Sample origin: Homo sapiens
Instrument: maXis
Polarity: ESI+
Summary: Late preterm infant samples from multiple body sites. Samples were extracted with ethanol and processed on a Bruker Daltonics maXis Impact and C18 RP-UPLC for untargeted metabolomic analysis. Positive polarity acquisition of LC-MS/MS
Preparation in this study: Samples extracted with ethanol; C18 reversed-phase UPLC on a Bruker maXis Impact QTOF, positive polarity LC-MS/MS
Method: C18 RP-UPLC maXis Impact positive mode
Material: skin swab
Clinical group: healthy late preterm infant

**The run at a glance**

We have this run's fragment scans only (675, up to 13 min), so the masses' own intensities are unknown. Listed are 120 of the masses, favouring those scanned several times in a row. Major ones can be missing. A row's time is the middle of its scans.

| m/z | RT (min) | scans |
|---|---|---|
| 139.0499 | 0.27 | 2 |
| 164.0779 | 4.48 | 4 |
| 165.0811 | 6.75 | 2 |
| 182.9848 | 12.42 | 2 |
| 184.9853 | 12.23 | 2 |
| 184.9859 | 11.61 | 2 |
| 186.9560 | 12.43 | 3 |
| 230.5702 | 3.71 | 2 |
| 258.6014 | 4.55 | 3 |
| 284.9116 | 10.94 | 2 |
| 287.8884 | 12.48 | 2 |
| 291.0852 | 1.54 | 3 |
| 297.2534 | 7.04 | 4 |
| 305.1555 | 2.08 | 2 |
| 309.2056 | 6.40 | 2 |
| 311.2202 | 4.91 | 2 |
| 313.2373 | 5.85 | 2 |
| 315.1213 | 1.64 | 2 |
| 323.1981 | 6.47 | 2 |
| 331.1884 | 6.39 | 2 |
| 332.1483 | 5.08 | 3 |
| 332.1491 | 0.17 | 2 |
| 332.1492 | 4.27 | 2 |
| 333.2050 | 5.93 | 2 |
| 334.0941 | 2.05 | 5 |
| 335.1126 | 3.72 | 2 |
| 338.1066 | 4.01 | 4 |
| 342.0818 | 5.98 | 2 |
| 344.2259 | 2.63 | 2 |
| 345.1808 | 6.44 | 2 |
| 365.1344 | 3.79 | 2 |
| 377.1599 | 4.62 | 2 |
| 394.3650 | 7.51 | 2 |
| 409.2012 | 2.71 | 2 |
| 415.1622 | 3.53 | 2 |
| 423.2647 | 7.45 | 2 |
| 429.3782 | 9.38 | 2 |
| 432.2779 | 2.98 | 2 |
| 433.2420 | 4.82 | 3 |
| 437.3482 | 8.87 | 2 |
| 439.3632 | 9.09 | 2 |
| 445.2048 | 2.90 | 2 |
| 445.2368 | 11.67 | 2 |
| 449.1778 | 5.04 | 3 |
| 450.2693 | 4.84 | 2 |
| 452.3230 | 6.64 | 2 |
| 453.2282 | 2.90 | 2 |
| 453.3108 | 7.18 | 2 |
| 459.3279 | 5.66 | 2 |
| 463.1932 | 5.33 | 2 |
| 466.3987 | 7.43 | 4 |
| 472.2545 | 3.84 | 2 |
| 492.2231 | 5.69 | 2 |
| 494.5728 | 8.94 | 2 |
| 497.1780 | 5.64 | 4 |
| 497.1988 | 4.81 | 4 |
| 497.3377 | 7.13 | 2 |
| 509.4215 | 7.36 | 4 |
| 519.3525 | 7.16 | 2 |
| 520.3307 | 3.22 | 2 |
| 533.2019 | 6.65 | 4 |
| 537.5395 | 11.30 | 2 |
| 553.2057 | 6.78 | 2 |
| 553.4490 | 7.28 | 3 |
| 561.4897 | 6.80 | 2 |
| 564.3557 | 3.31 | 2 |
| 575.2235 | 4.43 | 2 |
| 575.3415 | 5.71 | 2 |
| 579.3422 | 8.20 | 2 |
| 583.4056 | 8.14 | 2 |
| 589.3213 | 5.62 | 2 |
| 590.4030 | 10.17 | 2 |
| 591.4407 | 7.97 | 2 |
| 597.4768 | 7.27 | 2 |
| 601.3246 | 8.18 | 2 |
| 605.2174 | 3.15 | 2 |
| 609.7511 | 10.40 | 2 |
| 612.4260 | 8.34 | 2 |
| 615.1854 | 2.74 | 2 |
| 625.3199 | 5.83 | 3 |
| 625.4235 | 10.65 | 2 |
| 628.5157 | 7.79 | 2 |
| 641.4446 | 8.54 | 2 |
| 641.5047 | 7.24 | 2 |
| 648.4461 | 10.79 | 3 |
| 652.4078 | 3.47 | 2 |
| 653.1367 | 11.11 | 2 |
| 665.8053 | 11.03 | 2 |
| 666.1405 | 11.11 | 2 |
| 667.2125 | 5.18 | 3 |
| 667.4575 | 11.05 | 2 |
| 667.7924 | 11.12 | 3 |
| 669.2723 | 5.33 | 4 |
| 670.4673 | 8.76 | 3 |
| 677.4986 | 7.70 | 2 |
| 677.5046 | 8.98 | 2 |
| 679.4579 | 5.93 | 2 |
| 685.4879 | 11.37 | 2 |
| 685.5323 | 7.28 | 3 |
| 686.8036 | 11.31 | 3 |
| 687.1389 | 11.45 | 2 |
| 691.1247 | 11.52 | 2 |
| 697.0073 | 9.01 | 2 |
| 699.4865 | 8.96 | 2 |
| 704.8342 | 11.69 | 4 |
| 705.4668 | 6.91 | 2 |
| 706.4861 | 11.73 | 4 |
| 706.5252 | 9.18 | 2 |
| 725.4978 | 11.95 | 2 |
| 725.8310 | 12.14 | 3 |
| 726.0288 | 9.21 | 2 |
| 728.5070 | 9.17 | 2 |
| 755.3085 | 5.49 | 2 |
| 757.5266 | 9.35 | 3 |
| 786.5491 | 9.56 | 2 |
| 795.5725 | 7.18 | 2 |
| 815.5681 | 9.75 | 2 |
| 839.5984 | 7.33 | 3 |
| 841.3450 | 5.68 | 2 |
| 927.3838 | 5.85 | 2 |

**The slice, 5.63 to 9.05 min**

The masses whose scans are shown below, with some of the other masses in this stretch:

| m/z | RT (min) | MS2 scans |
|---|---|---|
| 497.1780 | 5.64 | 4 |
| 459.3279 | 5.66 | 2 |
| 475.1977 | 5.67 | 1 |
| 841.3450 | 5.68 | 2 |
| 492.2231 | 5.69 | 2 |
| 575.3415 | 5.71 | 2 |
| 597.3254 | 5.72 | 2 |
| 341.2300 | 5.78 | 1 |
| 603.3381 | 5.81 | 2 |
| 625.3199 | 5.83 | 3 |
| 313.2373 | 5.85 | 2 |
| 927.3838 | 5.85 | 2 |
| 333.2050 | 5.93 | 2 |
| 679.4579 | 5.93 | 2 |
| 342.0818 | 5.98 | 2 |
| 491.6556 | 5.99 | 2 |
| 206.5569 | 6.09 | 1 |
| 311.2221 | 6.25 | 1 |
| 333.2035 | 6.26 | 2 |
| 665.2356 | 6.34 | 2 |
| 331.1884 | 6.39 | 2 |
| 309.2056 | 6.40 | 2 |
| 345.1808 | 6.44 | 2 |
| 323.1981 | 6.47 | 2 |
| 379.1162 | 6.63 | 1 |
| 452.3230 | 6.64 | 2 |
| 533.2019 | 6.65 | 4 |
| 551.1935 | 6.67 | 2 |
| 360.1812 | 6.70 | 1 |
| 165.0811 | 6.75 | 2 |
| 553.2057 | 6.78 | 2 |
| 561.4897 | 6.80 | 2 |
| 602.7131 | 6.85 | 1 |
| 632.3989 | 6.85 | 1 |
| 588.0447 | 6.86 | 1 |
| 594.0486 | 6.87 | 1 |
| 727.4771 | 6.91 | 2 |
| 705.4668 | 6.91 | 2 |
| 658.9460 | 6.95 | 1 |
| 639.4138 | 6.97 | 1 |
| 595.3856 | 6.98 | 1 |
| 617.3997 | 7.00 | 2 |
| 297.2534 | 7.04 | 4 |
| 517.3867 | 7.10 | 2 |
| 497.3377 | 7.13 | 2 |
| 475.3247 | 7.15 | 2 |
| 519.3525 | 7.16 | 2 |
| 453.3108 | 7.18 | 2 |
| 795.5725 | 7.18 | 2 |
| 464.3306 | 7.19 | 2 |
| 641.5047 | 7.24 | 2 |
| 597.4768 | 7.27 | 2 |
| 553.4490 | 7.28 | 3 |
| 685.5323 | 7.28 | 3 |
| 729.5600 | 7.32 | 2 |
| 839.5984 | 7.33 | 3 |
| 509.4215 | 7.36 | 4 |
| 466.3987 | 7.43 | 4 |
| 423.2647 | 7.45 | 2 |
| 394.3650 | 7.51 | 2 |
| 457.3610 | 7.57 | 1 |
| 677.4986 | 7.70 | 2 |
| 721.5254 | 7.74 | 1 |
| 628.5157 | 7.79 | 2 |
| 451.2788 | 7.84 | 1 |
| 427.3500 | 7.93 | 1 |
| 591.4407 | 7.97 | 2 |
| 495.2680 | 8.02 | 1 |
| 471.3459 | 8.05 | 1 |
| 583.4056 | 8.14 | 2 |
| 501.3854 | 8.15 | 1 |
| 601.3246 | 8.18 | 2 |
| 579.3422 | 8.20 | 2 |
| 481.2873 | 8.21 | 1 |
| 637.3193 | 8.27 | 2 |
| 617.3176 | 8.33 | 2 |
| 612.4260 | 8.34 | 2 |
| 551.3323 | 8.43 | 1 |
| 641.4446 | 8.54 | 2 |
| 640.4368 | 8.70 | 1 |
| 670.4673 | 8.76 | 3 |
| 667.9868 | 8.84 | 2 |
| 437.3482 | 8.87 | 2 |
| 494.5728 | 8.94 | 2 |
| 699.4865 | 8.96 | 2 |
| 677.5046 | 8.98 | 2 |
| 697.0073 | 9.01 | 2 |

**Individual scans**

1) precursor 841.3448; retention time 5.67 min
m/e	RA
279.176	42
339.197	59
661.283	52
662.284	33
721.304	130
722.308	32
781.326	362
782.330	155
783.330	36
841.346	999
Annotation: Neutral losses: C2H4O2 to 781.326, C6H12O6 to 661.283.

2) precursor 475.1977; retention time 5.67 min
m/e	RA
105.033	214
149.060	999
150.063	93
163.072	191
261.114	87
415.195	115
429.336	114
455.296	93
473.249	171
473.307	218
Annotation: C25H31O9+; most likely C25H30O9 as [M+H]+. No structure assigned. Estimated probability 0.86. Likely class: Benzene and substituted derivatives. This ion alone may not settle the call.
Fragment ions:
  261.114 C15H17O4+
  149.060 C9H9O2+
  105.033 C7H5O+

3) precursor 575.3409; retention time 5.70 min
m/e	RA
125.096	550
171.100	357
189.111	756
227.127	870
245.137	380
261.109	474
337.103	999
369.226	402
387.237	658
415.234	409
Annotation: The ion is C29H51O11+. Estimated probability 0.98. Likely class: Glycerolipids.
Fragment ions:
  415.234 C21H35O8+
  387.237 C20H35O7+
  369.226 C20H33O6+
  261.109 C15H17O4+
  245.137 C12H21O5+
  227.127 C12H19O4+
  189.111 C9H17O4+
  171.100 C9H15O3+
  125.096 C8H13O+

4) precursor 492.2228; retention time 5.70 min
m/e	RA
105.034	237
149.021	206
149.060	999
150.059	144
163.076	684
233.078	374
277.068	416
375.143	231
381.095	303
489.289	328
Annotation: Appears at about the same time as scan 2, and the two masses fit one molecule, C25H30O9, as [M+H]+ there and [M+NH4]+ here. The ion is then C25H34NO9+.
Fragment ions:
  375.143 C20H23O7+
  277.068 C14H13O6+
  163.076 C10H11O2+
  149.060 C9H9O2+
  105.034 C7H5O+

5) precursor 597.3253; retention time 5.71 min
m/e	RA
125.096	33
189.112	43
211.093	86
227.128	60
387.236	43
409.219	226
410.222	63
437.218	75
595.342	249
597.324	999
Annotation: The ion is C29H50NaO11+. Estimated probability 0.98. Likely class: Glycerolipids.
Fragment ions:
  597.324 C29H50NaO11+ (precursor)
  437.218 C21H34NaO8+
  211.093 C9H16NaO4+
  189.112 C9H17O4+
  125.096 C8H13O+

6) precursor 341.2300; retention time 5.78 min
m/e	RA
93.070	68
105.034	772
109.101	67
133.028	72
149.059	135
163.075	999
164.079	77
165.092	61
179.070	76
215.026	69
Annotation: Unassigned.

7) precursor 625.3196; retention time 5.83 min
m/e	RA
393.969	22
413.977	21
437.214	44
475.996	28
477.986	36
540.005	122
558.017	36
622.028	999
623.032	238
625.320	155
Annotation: Tentative composition C30H50NaO12+. This scan alone may not settle the call. Much of the strong signal is not assigned to this ion.

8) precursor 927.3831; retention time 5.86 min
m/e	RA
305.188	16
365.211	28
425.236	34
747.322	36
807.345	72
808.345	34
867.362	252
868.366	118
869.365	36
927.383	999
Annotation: Neutral losses: C2H4O2 to 867.362, C6H12O6 to 747.322.

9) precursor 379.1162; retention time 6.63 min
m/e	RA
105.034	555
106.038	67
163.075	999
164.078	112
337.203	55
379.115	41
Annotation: C20H20NaO6+; most likely C20H20O6 as [M+Na]+. No structure assigned. Estimated probability 0.75. Likely class: Benzene and substituted derivatives. This scan alone may not settle the call.
Fragment ions:
  379.115 C20H20NaO6+ (precursor)
  105.034 C7H5O+

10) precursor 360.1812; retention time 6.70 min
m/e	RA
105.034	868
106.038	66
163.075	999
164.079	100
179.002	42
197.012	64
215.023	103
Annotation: Tentatively Di(propylene glycol) dibenzoate, CC(COCC(C)OC(=O)c1ccccc1)OC(=O)c1ccccc1 (C20H22O5, [M+NH4]+). Estimated probability 0.62. Likely class: Benzene and substituted derivatives.
Fragment ions:
  163.075 C10H11O2+
  105.034 C7H5O+
Possible structures for C20H22O5 [M+NH4]+ (probability):
  Di(propylene glycol) dibenzoate, CC(COCC(C)OC(=O)c1ccccc1)OC(=O)c1ccccc1: 0.62
  2-(2-benzoyloxypropoxy)propyl benzoate, CC(COC(=O)c1ccccc1)OCC(C)OC(=O)c1ccccc1: 0.14
  2-(1-benzoyloxypropan-2-yloxy)propyl benzoate, CC(COC(=O)c1ccccc1)OC(C)COC(=O)c1ccccc1: 0.06
  3-(3-benzoyloxypropoxy)propyl benzoate, O=C(OCCCOCCCOC(=O)c1ccccc1)c1ccccc1: 0.04
  not listed: 0.14

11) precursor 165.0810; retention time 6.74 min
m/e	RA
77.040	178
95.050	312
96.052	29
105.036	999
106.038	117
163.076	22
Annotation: Tentative composition C10H11O2+. The selected precursor is its M+2 isotope peak.

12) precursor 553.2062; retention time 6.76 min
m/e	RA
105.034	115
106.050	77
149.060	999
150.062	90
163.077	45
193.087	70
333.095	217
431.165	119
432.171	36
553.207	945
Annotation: C28H34NaO10+; most likely C28H34O10 as [M+Na]+. No structure assigned. Estimated probability 0.76.
Fragment ions:
  553.207 C28H34NaO10+ (precursor)
  431.165 C21H28NaO8+
  193.087 C11H13O3+
  163.077 C10H11O2+
  149.060 C9H9O2+
  105.034 C7H5O+

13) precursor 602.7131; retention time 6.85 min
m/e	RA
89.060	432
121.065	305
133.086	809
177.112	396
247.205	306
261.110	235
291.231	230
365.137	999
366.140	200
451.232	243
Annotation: By mass alone: 89.060 C4H9O2+.

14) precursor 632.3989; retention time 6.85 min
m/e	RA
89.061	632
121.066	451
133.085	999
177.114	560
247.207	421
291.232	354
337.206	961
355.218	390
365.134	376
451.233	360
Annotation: By mass alone: 89.061 C4H9O2+.

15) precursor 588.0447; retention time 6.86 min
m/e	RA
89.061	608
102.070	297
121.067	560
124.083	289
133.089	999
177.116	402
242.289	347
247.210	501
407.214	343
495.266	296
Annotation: By mass alone: 89.061 C4H9O2+.

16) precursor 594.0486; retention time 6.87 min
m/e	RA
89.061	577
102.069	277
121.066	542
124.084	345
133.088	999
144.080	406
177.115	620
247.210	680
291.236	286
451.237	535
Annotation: By mass alone: 89.061 C4H9O2+.

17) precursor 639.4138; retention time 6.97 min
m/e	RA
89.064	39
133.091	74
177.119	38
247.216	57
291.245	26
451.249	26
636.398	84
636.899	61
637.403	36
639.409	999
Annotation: Tentative composition C33H60NaO10+. This scan alone may not settle the call.

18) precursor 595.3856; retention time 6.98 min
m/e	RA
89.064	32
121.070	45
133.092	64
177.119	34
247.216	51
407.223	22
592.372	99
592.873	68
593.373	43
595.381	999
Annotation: Tentative composition C31H56NaO9+. This scan alone may not settle the call.

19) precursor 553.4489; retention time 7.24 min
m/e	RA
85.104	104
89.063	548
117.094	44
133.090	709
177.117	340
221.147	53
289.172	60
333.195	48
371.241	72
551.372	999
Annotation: Tentative composition C28H61N2O8+. This ion alone may not settle the call. Much of the strong signal is not assigned to this ion.

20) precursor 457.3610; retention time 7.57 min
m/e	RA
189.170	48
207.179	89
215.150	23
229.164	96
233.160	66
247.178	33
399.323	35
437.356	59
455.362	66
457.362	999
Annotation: Neutral losses: HF to 437.356.

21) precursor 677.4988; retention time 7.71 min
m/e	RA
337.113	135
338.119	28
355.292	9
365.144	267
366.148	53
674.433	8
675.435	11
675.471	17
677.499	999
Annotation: Tentative composition C40H69O8+. This ion alone may not settle the call.

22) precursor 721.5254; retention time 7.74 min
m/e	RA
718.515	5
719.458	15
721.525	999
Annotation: Tentative composition C40H74NaO9+. This ion alone may not settle the call.

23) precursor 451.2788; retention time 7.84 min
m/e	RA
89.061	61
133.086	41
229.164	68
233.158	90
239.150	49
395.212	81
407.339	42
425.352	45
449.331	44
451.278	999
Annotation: Tentative composition C27H40NaO4+. This ion alone may not settle the call.

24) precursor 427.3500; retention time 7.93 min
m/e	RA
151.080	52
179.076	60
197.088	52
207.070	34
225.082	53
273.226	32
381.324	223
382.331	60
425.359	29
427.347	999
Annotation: Neutral losses: CH3NO to 382.331.

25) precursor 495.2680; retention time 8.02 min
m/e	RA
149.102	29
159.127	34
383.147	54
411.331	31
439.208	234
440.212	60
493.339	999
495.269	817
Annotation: The ion is C30H40O4P+. This scan alone may not settle the call.

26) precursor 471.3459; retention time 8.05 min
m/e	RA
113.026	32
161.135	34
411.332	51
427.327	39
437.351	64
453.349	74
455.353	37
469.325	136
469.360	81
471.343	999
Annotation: Tentative composition C30H47O4+. This scan alone may not settle the call.

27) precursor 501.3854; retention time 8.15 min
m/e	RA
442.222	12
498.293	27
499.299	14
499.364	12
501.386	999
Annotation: Tentative composition C32H51O4+. The selected precursor is its M+2 isotope peak.

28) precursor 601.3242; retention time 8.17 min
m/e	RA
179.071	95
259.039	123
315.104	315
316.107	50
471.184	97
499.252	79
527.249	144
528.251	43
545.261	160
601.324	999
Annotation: Ranked ion formulas (unconfirmed): C30H49O12+ 0.13. Neutral losses: C4H8 to 545.261.

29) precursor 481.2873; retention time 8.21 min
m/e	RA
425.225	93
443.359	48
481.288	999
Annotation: Tentative composition C32H37N2O2+. This scan alone may not settle the call. Estimated probability 0.71.
Fragment ions:
  481.288 C32H37N2O2+ (precursor)
  425.225 C28H29N2O2+ (loss of C4H8)
Possible structures for C32H36N2O2 [M+H]+ (probability):
  4-[4-(4-butoxyanilino)phenyl]-N-(4-butoxyphenyl)aniline, CCCCOc1ccc(Nc2ccc(-c3ccc(Nc4ccc(OCCCC)cc4)cc3)cc2)cc1: 0.06
  CCCCn1c2cc3c(=O)c4c(C)cc(C)cc4n(CCCC)c3cc2c(=O)c2c(C)cc(C)cc21: 0.05
  2,5,9-tributyl-12H-quinolino[2,3-b]acridine-7,14-dione, CCCCc1ccc2[nH]c3cc4c(=O)c5cc(CCCC)ccc5n(CCCC)c4cc3c(=O)c2c1: 0.03
  not listed: 0.86

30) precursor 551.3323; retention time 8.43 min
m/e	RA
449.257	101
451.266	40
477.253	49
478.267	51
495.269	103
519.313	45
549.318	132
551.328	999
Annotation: C33H44FN2O4+; most likely C33H43FN2O4 as [M+H]+. No structure assigned. This scan alone may not settle the call. Estimated probability 0.71.
Fragment ions:
  551.328 C33H44FN2O4+ (precursor)
  495.269 C29H36FN2O4+ (loss of C4H8)
  477.253 C29H34FN2O3+ (loss of C4H10O)
Possible structures for C33H43FN2O4 [M+H]+ (probability):
  Cc1nc2c(cc(C3CCC(C)(C)CC3)n2C)c(-c2cc(F)c3c(c2C)CCCO3)c1C(OC(C)(C)C)C(=O)O: 0.27
  not listed: 0.73

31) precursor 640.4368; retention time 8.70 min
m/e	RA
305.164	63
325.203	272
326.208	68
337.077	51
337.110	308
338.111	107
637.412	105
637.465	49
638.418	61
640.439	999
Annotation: Ranked ion formulas (unconfirmed): C35H63NO7P+ 0.10.

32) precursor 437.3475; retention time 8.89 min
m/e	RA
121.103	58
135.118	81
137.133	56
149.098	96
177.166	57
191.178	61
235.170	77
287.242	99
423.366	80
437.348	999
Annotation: By mass alone: 135.118 C10H15+, 121.103 C9H13+.

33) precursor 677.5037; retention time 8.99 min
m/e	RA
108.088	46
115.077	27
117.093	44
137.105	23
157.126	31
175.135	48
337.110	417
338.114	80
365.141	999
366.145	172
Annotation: Tentative composition C37H70N2NaO7+. This scan alone may not settle the call.

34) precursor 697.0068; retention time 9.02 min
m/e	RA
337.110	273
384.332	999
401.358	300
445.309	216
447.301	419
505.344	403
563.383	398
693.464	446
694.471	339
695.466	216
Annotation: No annotation.

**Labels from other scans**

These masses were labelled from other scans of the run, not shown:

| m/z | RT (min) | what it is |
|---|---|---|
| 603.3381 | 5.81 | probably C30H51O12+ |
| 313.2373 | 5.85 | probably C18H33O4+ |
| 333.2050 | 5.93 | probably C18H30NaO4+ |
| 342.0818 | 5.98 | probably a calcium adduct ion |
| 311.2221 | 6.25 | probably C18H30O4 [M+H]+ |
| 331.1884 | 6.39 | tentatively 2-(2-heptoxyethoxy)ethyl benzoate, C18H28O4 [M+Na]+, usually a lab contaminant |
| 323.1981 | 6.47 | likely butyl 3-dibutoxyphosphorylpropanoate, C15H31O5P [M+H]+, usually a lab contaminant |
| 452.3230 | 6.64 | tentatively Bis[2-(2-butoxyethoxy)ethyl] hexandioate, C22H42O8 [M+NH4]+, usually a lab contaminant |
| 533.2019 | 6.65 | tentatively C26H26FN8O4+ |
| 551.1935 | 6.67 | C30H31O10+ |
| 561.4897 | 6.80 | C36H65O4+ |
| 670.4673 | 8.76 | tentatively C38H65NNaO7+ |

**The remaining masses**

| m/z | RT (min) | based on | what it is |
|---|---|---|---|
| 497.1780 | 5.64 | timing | probably [M+Na]+ of the molecule that gives 475.1977 (C25H30O9) |
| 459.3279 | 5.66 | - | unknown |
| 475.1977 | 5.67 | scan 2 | probably C25H30O9 [M+H]+ |
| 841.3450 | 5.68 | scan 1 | unknown |
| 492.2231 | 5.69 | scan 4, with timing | probably [M+NH4]+ of the molecule that gives 475.1977 (C25H30O9) |
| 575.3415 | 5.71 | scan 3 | C29H51O11+ |
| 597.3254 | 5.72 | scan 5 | C29H50NaO11+ |
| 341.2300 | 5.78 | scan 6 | unknown |
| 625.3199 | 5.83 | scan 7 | tentatively C30H50NaO12+ (the spectrum may be mixed) |
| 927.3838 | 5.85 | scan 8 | unknown |
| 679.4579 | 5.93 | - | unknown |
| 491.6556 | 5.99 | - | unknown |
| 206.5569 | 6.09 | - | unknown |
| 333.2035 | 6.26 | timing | probably [M+Na]+ of the molecule that gives 311.2221 (C18H30O4) |
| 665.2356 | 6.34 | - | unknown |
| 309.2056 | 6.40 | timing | probably [M+H]+ of the molecule that gives 331.1884 (tentatively 2-(2-heptoxyethoxy)ethyl benzoate), usually a lab contaminant |
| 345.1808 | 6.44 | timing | probably [M+Na]+ of the molecule that gives 323.1981 (likely butyl 3-dibutoxyphosphorylpropanoate), usually a lab contaminant |
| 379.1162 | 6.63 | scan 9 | probably C20H20O6 [M+Na]+ |
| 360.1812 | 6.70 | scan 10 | tentatively Di(propylene glycol) dibenzoate, C20H22O5 [M+NH4]+, usually a lab contaminant |
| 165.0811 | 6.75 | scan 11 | perhaps an isotope peak of C10H11O2+ |
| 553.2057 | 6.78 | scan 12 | probably C28H34O10 [M+Na]+ |
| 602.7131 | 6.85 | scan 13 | unknown |
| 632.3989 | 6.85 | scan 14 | unknown |
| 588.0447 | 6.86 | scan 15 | unknown |
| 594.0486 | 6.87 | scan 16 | unknown |
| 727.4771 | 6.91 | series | probably a PEG-type polymer or detergent, one of a series 44.026 Da apart in neutral mass |
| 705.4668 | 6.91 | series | probably a PEG-type polymer or detergent, one of a series 44.026 Da apart in neutral mass |
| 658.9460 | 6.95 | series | probably a PEG-type polymer or detergent, one of a series 44.026 Da apart in neutral mass |
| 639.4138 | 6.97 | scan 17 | tentatively C33H60NaO10+ |
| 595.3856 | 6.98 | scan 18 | tentatively C31H56NaO9+ |
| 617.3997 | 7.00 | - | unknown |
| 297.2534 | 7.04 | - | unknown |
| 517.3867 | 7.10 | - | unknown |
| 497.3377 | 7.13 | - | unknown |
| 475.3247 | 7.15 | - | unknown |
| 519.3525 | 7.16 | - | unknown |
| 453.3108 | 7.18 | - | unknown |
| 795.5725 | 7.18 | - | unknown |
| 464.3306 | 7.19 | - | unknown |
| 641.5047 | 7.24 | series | probably a PEG-type polymer or detergent, one of a series 44.026 Da apart in neutral mass |
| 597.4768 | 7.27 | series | probably a PEG-type polymer or detergent, one of a series 44.026 Da apart in neutral mass |
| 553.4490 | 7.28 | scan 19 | tentatively C28H61N2O8+ (the spectrum may be mixed) |
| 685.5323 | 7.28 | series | probably a PEG-type polymer or detergent, one of a series 44.026 Da apart in neutral mass |
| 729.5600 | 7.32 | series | probably a PEG-type polymer or detergent, one of a series 44.026 Da apart in neutral mass |
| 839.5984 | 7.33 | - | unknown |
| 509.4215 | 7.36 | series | probably a PEG-type polymer or detergent, one of a series 44.026 Da apart in neutral mass |
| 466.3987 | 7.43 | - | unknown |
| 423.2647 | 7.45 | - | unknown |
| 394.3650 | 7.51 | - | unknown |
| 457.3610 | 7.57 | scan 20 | unknown |
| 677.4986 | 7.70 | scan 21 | tentatively C40H69O8+ |
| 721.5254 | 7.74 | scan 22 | tentatively C40H74NaO9+ |
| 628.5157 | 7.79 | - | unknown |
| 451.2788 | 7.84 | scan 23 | tentatively C27H40NaO4+ |
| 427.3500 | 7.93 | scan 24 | unknown |
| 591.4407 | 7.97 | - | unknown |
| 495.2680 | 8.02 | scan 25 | probably C30H40O4P+ |
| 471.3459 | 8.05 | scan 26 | tentatively C30H47O4+ |
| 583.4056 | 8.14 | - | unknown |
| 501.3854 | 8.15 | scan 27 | perhaps an isotope peak of C32H51O4+ |
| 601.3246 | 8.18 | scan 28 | unknown |
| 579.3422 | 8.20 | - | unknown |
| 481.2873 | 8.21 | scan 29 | tentatively C32H37N2O2+ |
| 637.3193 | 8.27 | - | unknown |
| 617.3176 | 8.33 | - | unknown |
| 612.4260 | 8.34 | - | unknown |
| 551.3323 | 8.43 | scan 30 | probably C33H43FN2O4 [M+H]+ |
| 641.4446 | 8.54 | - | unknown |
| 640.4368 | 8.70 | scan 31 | unknown |
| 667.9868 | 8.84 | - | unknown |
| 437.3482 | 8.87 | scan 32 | unknown |
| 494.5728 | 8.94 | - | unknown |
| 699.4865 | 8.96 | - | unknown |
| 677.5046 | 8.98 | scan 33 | tentatively C37H70N2NaO7+ |
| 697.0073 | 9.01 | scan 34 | unknown |

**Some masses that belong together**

- At 5.67 min, 3 masses probably come from one molecule, C25H30O9: 475.1977 [M+H]+, 497.1780 [M+Na]+ and 492.2231 [M+NH4]+.
- At 6.25 min, 2 masses probably come from one molecule, C18H30O4: 311.2221 [M+H]+ and 333.2035 [M+Na]+.
- At 6.39 min, 2 masses probably come from one molecule, tentatively 2-(2-heptoxyethoxy)ethyl benzoate (C18H28O4), usually a lab contaminant: 331.1884 [M+Na]+ and 309.2056 [M+H]+.
- At 6.47 min, 2 masses probably come from one molecule, likely butyl 3-dibutoxyphosphorylpropanoate (C15H31O5P), usually a lab contaminant: 323.1981 [M+H]+ and 345.1808 [M+Na]+.